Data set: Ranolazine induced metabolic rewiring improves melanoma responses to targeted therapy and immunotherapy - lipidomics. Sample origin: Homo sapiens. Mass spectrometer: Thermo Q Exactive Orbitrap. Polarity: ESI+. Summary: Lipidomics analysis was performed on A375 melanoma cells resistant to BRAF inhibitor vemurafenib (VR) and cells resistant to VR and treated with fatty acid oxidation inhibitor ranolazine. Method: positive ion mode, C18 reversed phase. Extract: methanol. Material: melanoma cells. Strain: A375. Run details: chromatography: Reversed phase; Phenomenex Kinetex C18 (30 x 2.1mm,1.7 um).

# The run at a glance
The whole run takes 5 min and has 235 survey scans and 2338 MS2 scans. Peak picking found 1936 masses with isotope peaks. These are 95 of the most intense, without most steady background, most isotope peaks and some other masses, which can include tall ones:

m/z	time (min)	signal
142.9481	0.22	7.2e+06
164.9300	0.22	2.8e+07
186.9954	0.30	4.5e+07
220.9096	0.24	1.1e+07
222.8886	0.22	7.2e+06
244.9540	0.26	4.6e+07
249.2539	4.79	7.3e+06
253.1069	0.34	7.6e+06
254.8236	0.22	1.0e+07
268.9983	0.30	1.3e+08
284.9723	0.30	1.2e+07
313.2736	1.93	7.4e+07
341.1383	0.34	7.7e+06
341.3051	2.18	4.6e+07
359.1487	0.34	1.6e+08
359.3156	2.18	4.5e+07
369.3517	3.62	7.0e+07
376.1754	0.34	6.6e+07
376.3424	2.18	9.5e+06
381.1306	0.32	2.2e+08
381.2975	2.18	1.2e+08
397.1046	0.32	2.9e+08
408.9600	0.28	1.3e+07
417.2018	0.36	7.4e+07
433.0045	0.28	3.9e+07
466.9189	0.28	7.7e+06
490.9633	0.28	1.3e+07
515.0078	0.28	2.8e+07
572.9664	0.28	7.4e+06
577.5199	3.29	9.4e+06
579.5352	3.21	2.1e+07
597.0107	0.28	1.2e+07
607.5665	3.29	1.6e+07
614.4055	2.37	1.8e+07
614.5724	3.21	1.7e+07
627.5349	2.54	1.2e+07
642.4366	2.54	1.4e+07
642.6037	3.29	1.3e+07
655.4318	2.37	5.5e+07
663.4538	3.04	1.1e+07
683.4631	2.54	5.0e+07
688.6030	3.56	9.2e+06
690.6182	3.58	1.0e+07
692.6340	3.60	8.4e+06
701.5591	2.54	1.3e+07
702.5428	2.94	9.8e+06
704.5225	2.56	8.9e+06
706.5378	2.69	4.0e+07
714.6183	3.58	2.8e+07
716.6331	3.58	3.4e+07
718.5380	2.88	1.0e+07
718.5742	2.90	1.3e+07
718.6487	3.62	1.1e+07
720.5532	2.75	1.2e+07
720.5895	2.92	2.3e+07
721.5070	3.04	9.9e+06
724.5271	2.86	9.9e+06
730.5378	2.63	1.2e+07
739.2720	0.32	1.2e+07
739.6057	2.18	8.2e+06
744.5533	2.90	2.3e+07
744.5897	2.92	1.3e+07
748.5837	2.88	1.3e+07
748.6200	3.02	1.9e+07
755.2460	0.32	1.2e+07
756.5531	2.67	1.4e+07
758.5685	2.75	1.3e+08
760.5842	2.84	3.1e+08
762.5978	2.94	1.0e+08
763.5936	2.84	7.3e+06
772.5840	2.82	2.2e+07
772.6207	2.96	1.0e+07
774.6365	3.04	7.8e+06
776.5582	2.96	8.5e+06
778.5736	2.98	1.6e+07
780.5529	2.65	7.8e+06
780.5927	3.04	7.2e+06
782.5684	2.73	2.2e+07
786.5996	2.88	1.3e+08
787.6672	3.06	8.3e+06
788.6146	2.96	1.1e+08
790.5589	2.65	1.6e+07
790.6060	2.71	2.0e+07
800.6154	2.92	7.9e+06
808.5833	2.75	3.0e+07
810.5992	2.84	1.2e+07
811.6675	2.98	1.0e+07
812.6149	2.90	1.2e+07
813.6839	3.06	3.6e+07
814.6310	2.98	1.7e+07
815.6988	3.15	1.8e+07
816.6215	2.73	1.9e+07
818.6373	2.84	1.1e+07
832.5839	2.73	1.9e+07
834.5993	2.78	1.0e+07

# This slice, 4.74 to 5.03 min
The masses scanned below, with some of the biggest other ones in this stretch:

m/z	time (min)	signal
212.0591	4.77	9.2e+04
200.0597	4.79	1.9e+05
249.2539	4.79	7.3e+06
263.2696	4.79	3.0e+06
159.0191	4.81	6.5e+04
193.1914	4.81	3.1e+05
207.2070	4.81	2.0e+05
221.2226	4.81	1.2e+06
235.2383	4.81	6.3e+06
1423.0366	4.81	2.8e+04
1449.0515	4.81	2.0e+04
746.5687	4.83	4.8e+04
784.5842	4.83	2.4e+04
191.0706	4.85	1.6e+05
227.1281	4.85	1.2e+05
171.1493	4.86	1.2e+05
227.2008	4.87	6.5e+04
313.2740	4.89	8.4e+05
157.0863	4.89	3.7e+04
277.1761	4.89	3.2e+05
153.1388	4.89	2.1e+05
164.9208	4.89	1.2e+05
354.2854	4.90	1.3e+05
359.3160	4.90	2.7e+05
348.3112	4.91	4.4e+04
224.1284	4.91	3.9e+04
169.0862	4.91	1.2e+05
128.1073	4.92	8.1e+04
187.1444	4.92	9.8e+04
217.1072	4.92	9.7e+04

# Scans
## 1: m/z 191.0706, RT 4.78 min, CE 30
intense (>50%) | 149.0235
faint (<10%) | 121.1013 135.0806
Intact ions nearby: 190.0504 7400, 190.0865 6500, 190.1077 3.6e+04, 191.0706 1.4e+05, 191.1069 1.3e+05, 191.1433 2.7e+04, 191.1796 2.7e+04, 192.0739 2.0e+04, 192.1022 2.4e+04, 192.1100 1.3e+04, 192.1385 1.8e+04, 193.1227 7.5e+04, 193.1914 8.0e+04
Ion formula C11H11O3+; adduct and structure open. Confidence 0.96.
Chance of each structure for C11H12O4 [M+H-H2O]+: 2-propoxycarbonylbenzoic acid, CCCOC(=O)c1ccccc1C(=O)O 0.18; not listed 0.82
Peak formulas, by exact mass: 135.0806 C9H11O+ (C2O2 lost); 149.0235 C8H5O3+ (C3H6 lost)

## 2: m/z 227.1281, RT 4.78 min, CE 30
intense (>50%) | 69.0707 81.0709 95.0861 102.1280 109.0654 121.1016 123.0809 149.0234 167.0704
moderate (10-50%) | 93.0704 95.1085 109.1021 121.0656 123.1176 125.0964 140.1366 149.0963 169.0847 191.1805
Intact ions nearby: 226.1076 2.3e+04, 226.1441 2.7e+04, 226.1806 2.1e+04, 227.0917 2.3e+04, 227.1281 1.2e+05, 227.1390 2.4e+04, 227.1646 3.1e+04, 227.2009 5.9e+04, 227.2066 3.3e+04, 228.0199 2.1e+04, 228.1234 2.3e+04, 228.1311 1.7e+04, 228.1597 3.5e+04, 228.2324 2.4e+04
Ion formula C12H19O4+; adduct and structure open. Confidence 0.94.
Peak formulas, by exact mass: 69.0707 C5H9+; 81.0709 C6H9+; 93.0704 C7H9+; 95.0861 C7H11+; 109.0654 C7H9O+; 109.1021 C8H13+; 121.0656 C8H9O+; 121.1016 C9H13+; 123.0809 C8H11O+; 123.1176 C9H15+; 125.0964 C8H13O+; 149.0963 C10H13O+ (C2H6O3 lost); 167.0704 C9H11O3+ (C3H8O lost)

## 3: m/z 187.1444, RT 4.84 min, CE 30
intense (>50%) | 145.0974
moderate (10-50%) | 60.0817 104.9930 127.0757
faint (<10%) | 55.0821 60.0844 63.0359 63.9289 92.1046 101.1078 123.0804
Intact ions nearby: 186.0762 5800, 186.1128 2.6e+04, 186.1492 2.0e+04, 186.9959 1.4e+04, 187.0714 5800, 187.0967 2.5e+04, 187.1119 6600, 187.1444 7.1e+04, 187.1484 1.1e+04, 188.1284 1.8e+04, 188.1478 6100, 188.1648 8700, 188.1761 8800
Ion formula C9H19N2O2+; adduct and structure open. Another ion of the same compound would help confirm this. Confidence 0.95.
Peak formulas, by exact mass: 60.0817 C3H10N+; 101.1078 C5H13N2+ (C4H6O2 lost); 123.0804 C8H11O+; 127.0757 C7H11O2+ (C2H8N2 lost); 145.0974 C6H13N2O2+ (C3H6 lost)

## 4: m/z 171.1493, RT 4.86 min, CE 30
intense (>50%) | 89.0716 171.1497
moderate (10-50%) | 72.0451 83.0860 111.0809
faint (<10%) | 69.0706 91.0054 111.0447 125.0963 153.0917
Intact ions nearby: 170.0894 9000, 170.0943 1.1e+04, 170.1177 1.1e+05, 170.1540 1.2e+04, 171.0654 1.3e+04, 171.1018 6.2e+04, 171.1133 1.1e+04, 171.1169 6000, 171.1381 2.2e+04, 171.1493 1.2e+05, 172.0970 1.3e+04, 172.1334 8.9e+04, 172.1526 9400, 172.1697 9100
Likely formula C9H18N2O ([M+H]+, ion C9H19N2O+). Confidence 0.95.
Chance of each structure for C9H18N2O [M+H]+: 3-Cyclohexyl-1,1-dimethylurea, CN(C)C(=O)NC1CCCCC1 0.43; not listed 0.57
Peak formulas, by exact mass: 69.0706 C5H9+; 72.0451 C3H6NO+ (C6H13N lost); 83.0860 C6H11+ (C3H8N2O lost); 89.0716 C3H9N2O+ (C6H10 lost); 111.0809 C7H11O+ (C2H8N2 lost); 125.0963 C8H13O+ (CH6N2 lost); 171.1497 precursor

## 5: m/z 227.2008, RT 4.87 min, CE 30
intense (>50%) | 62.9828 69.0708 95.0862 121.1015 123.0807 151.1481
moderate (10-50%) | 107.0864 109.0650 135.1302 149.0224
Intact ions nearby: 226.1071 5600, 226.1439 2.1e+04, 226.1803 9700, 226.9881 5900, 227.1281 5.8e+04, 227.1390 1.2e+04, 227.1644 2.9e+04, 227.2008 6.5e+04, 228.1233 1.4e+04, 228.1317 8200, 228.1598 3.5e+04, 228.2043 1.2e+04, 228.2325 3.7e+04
Likely formula C14H26O2 ([M+H]+, ion C14H27O2+). Confidence 0.94.
Chance of each structure for C14H26O2 [M+H]+: 9E-Dodecenyl acetate, CCC=CCCCCCCCCOC(C)=O 0.25; not listed 0.75
Peak formulas, by exact mass: 69.0708 C5H9+; 95.0862 C7H11+; 107.0864 C8H11+; 109.0650 C7H9O+; 121.1015 C9H13+; 123.0807 C8H11O+; 151.1481 C11H19+ (C3H8O2 lost)

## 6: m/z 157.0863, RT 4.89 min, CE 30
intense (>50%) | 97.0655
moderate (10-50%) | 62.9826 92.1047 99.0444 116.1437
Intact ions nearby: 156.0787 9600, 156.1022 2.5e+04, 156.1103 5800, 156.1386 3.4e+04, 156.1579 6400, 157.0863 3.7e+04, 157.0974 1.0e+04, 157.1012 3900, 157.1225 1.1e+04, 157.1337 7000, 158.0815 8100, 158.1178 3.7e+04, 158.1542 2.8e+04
Best ion formula, uncertain: C8H13O3+. A better scan would help confirm this. Confidence 0.87. The spectrum may be mixed.
Chance of each structure for C8H12O3 [M+H]+: methyl 2-methyl-3,4-dihydropyran-2-carboxylate, COC(=O)C1(C)CCC=CO1 0.21; not listed 0.79
Peak formulas, by exact mass: 97.0655 C6H9O+ (C2H4O2 lost); 99.0444 C5H7O2+ (C3H6O lost)

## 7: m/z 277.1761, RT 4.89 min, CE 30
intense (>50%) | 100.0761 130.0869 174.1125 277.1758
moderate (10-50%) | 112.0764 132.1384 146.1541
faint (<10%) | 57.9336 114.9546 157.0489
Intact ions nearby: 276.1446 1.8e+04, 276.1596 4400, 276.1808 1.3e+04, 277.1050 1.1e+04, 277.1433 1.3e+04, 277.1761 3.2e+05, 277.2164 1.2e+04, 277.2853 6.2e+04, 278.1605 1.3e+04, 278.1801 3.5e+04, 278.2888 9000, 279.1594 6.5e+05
Likely formula C12H24N2O5 ([M+H]+, ion C12H25N2O5+). Confidence 0.75.
Peak formulas, by exact mass: 100.0761 C5H10NO+; 112.0764 C6H10NO+; 130.0869 C6H12NO2+; 132.1384 C7H18NO+; 146.1541 C8H20NO+; 174.1125 C8H16NO3+; 277.1758 precursor

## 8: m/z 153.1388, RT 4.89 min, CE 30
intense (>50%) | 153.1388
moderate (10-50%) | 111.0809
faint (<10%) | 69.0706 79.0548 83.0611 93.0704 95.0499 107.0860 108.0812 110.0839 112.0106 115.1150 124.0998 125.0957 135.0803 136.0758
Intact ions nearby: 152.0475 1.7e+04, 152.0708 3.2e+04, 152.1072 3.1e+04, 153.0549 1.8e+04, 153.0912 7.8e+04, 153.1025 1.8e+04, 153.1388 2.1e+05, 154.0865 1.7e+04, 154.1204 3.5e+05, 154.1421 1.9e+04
Best ion formula, uncertain: C9H17N2+.

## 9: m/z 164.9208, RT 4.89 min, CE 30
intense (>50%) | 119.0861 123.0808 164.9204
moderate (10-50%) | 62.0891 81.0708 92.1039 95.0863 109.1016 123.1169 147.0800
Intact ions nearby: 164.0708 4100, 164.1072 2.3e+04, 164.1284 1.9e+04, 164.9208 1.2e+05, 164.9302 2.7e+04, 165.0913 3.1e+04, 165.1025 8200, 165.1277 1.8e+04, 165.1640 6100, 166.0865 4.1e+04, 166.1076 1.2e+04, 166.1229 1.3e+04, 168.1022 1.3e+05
No formula scored well. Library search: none.

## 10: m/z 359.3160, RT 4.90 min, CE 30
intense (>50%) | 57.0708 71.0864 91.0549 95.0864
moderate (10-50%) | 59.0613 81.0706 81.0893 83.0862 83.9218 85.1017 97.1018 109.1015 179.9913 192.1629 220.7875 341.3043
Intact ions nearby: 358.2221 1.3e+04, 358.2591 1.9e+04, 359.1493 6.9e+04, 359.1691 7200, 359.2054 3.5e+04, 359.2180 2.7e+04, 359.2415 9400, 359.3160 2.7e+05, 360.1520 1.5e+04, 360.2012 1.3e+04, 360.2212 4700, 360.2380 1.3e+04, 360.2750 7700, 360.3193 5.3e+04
Likely the lipid MG 18:0 (C21H42O4, [M+H]+). Confidence 0.73.
Peak formulas, by exact mass: 57.0708 C4H9+; 71.0864 C5H11+; 81.0706 C6H9+; 83.0862 C6H11+; 85.1017 C6H13+; 91.0549 C7H7+; 95.0864 C7H11+; 97.1018 C7H13+; 109.1015 C8H13+

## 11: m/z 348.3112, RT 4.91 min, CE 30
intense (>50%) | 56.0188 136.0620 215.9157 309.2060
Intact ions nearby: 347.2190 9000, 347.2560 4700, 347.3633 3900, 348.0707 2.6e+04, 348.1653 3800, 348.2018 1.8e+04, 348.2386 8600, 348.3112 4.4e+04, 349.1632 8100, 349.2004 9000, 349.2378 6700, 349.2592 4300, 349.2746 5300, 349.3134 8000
Ion formula C19H42NO4+; adduct and structure open. Another ion of the same compound would help confirm this. Much of the strong signal is not assigned to this ion. The spectrum may be mixed.

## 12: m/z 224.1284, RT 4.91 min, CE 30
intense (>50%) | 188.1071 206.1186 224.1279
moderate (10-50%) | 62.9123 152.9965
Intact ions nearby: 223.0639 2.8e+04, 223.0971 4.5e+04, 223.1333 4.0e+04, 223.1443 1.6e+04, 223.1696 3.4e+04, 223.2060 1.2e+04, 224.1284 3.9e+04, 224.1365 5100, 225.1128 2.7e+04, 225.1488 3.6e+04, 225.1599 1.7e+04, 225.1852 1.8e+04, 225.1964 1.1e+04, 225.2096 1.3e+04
Best ion formula, uncertain: C12H18NO3+. A better scan would help confirm this. Confidence 0.86.
Peak formulas, by exact mass: 188.1071 C12H14NO+ (2 H2O lost); 206.1186 C12H16NO2+ (H2O lost); 224.1279 precursor

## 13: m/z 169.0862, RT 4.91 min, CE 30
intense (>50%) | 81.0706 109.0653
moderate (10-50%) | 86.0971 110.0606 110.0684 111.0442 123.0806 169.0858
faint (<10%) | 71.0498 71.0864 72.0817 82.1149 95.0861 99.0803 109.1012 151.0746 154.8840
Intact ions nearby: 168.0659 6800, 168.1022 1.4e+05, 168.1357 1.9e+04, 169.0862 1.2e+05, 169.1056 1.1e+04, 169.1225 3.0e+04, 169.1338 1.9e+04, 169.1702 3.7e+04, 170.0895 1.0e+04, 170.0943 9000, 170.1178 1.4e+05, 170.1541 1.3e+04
Ion C9H13O3+; neutral C9H12O3, RDBE 4; structure open.
Peak formulas, by exact mass: 71.0498 C4H7O+ (C5H6O2 lost); 71.0864 C5H11+ (C4H2O3 lost); 81.0706 C6H9+ (C3H4O3 lost); 95.0861 C7H11+ (C2H2O3 lost); 99.0803 C6H11O+ (C3H2O2 lost); 109.0653 C7H9O+ (C2H4O2 lost); 111.0442 C6H7O2+ (C3H6O lost); 123.0806 C8H11O+ (CH2O2 lost); 169.0858 precursor

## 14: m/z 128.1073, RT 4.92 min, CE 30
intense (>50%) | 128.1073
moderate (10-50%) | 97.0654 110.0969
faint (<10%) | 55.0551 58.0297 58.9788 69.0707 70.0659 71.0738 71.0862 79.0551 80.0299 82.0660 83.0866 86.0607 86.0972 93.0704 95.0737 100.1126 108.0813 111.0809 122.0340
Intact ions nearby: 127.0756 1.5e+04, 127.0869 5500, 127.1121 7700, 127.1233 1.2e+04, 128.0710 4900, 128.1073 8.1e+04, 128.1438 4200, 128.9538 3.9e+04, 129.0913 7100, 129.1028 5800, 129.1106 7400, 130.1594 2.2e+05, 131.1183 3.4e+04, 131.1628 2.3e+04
Ion formula C7H14NO+; adduct and structure open. Confidence 1.00.
Peak formulas, by exact mass: 58.0297 C2H4NO+ (C5H10 lost); 69.0707 C5H9+ (C2H5NO lost); 70.0659 C4H8N+ (C3H6O lost); 82.0660 C5H8N+ (C2H6O lost); 86.0607 C4H8NO+ (C3H6 lost); 86.0972 C5H12N+ (C2H2O lost); 97.0654 C6H9O+ (CH5N lost); 110.0969 C7H12N+ (H2O lost); 128.1073 precursor

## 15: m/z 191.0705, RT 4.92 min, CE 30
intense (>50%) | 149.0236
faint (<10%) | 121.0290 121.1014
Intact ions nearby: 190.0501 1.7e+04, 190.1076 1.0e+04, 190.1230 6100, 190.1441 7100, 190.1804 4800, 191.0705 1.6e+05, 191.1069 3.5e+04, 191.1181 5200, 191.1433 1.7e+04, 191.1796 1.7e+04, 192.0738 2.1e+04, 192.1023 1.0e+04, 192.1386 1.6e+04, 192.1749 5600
Ion formula C11H11O3+; adduct and structure open. Confidence 0.92.
Peak formulas, by exact mass: 149.0236 C8H5O3+ (C3H6 lost)

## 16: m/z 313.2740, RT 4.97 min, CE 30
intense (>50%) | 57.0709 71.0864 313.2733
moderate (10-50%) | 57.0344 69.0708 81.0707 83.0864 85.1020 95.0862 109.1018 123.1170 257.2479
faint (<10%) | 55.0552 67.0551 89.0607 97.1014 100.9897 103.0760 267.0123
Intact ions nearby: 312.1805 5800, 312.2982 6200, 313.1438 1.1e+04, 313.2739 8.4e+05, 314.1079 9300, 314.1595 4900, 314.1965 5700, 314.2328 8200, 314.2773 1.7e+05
Small ions: 123.1170 C9H15+, 109.1018 C8H13+, 103.0760 C5H11O2+, 97.1014 C7H13+, 95.0862 C7H11+, 89.0607 C4H9O2+, 85.1020 C6H13+, 83.0864 C6H11+, 81.0707 C6H9+, 71.0864 C5H11+, 69.0708 C5H9+, 67.0551 C5H7+, 57.0344 C3H5O+, 55.0552 C4H7+. No formula scored well. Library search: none.

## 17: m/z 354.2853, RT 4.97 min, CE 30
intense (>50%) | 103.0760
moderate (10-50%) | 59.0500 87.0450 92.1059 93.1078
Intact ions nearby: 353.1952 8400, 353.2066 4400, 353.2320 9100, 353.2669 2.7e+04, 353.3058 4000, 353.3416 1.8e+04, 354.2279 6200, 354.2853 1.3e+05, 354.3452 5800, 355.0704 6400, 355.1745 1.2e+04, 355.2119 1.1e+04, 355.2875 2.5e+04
Best ion formula, uncertain: C17H40NO6+. Confidence 0.50.
Peak formulas, by exact mass: 59.0500 C3H7O+; 87.0450 C4H7O2+; 103.0760 C5H11O2+

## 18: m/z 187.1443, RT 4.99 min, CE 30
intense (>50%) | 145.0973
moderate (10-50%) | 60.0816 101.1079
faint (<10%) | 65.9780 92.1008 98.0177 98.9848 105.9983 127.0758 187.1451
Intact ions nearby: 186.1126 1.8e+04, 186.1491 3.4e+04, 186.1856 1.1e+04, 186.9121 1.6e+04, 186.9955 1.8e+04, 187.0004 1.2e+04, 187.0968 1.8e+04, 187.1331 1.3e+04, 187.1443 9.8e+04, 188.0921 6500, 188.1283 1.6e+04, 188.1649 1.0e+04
Ion formula C9H19N2O2+; adduct and structure open. Another ion of the same compound would help confirm this. Confidence 0.94.
Peak formulas, by exact mass: 60.0816 C3H10N+; 101.1079 C5H13N2+ (C4H6O2 lost); 127.0758 C7H11O2+ (C2H8N2 lost); 145.0973 C6H13N2O2+ (C3H6 lost); 187.1451 precursor

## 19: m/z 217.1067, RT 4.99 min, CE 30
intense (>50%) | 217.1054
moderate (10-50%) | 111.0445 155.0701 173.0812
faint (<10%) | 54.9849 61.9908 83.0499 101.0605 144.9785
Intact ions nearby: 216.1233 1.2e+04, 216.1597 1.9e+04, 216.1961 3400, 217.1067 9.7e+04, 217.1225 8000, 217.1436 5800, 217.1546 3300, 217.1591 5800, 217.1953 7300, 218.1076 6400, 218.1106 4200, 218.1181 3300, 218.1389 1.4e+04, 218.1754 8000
Small ions: 111.0445 C6H7O2+, 101.0605 C5H9O2+, 83.0499 C5H7O+. No formula scored well. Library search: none.

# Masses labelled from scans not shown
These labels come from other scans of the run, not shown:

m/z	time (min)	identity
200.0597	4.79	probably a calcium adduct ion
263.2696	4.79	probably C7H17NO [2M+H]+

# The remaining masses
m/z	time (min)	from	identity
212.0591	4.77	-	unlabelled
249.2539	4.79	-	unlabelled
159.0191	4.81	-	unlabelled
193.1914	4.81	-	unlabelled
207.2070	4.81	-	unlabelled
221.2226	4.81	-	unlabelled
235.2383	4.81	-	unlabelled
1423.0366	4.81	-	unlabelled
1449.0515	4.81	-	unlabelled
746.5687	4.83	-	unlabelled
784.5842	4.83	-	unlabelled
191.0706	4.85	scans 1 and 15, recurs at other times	C11H11O3+ (perhaps background, or a peak's tail)
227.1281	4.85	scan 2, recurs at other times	C12H19O4+ (perhaps background, or a peak's tail)
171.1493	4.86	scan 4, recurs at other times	probably C9H18N2O [M+H]+ (perhaps background, or a peak's tail)
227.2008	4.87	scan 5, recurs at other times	probably C14H26O2 [M+H]+ (perhaps background, or a peak's tail)
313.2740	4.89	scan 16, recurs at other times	unlabelled (perhaps background, or a peak's tail)
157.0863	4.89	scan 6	tentatively C8H13O3+ (the spectrum may be mixed)
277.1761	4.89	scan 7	probably C12H24N2O5 [M+H]+
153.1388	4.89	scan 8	tentatively C9H17N2+
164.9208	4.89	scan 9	unlabelled
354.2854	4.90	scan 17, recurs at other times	tentatively C17H40NO6+ (perhaps background, or a peak's tail)
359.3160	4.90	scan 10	likely MG 18:0, C21H42O4 [M+H]+
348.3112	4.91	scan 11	probably C19H42NO4+ (the spectrum may be mixed)
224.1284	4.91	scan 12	tentatively C12H18NO3+
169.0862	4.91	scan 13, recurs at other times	C9H13O3+ (perhaps background, or a peak's tail)
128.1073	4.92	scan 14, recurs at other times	C7H14NO+ (perhaps background, or a peak's tail)
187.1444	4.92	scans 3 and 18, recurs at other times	probably C9H19N2O2+ (perhaps background, or a peak's tail)
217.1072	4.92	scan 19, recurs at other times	unlabelled (perhaps background, or a peak's tail)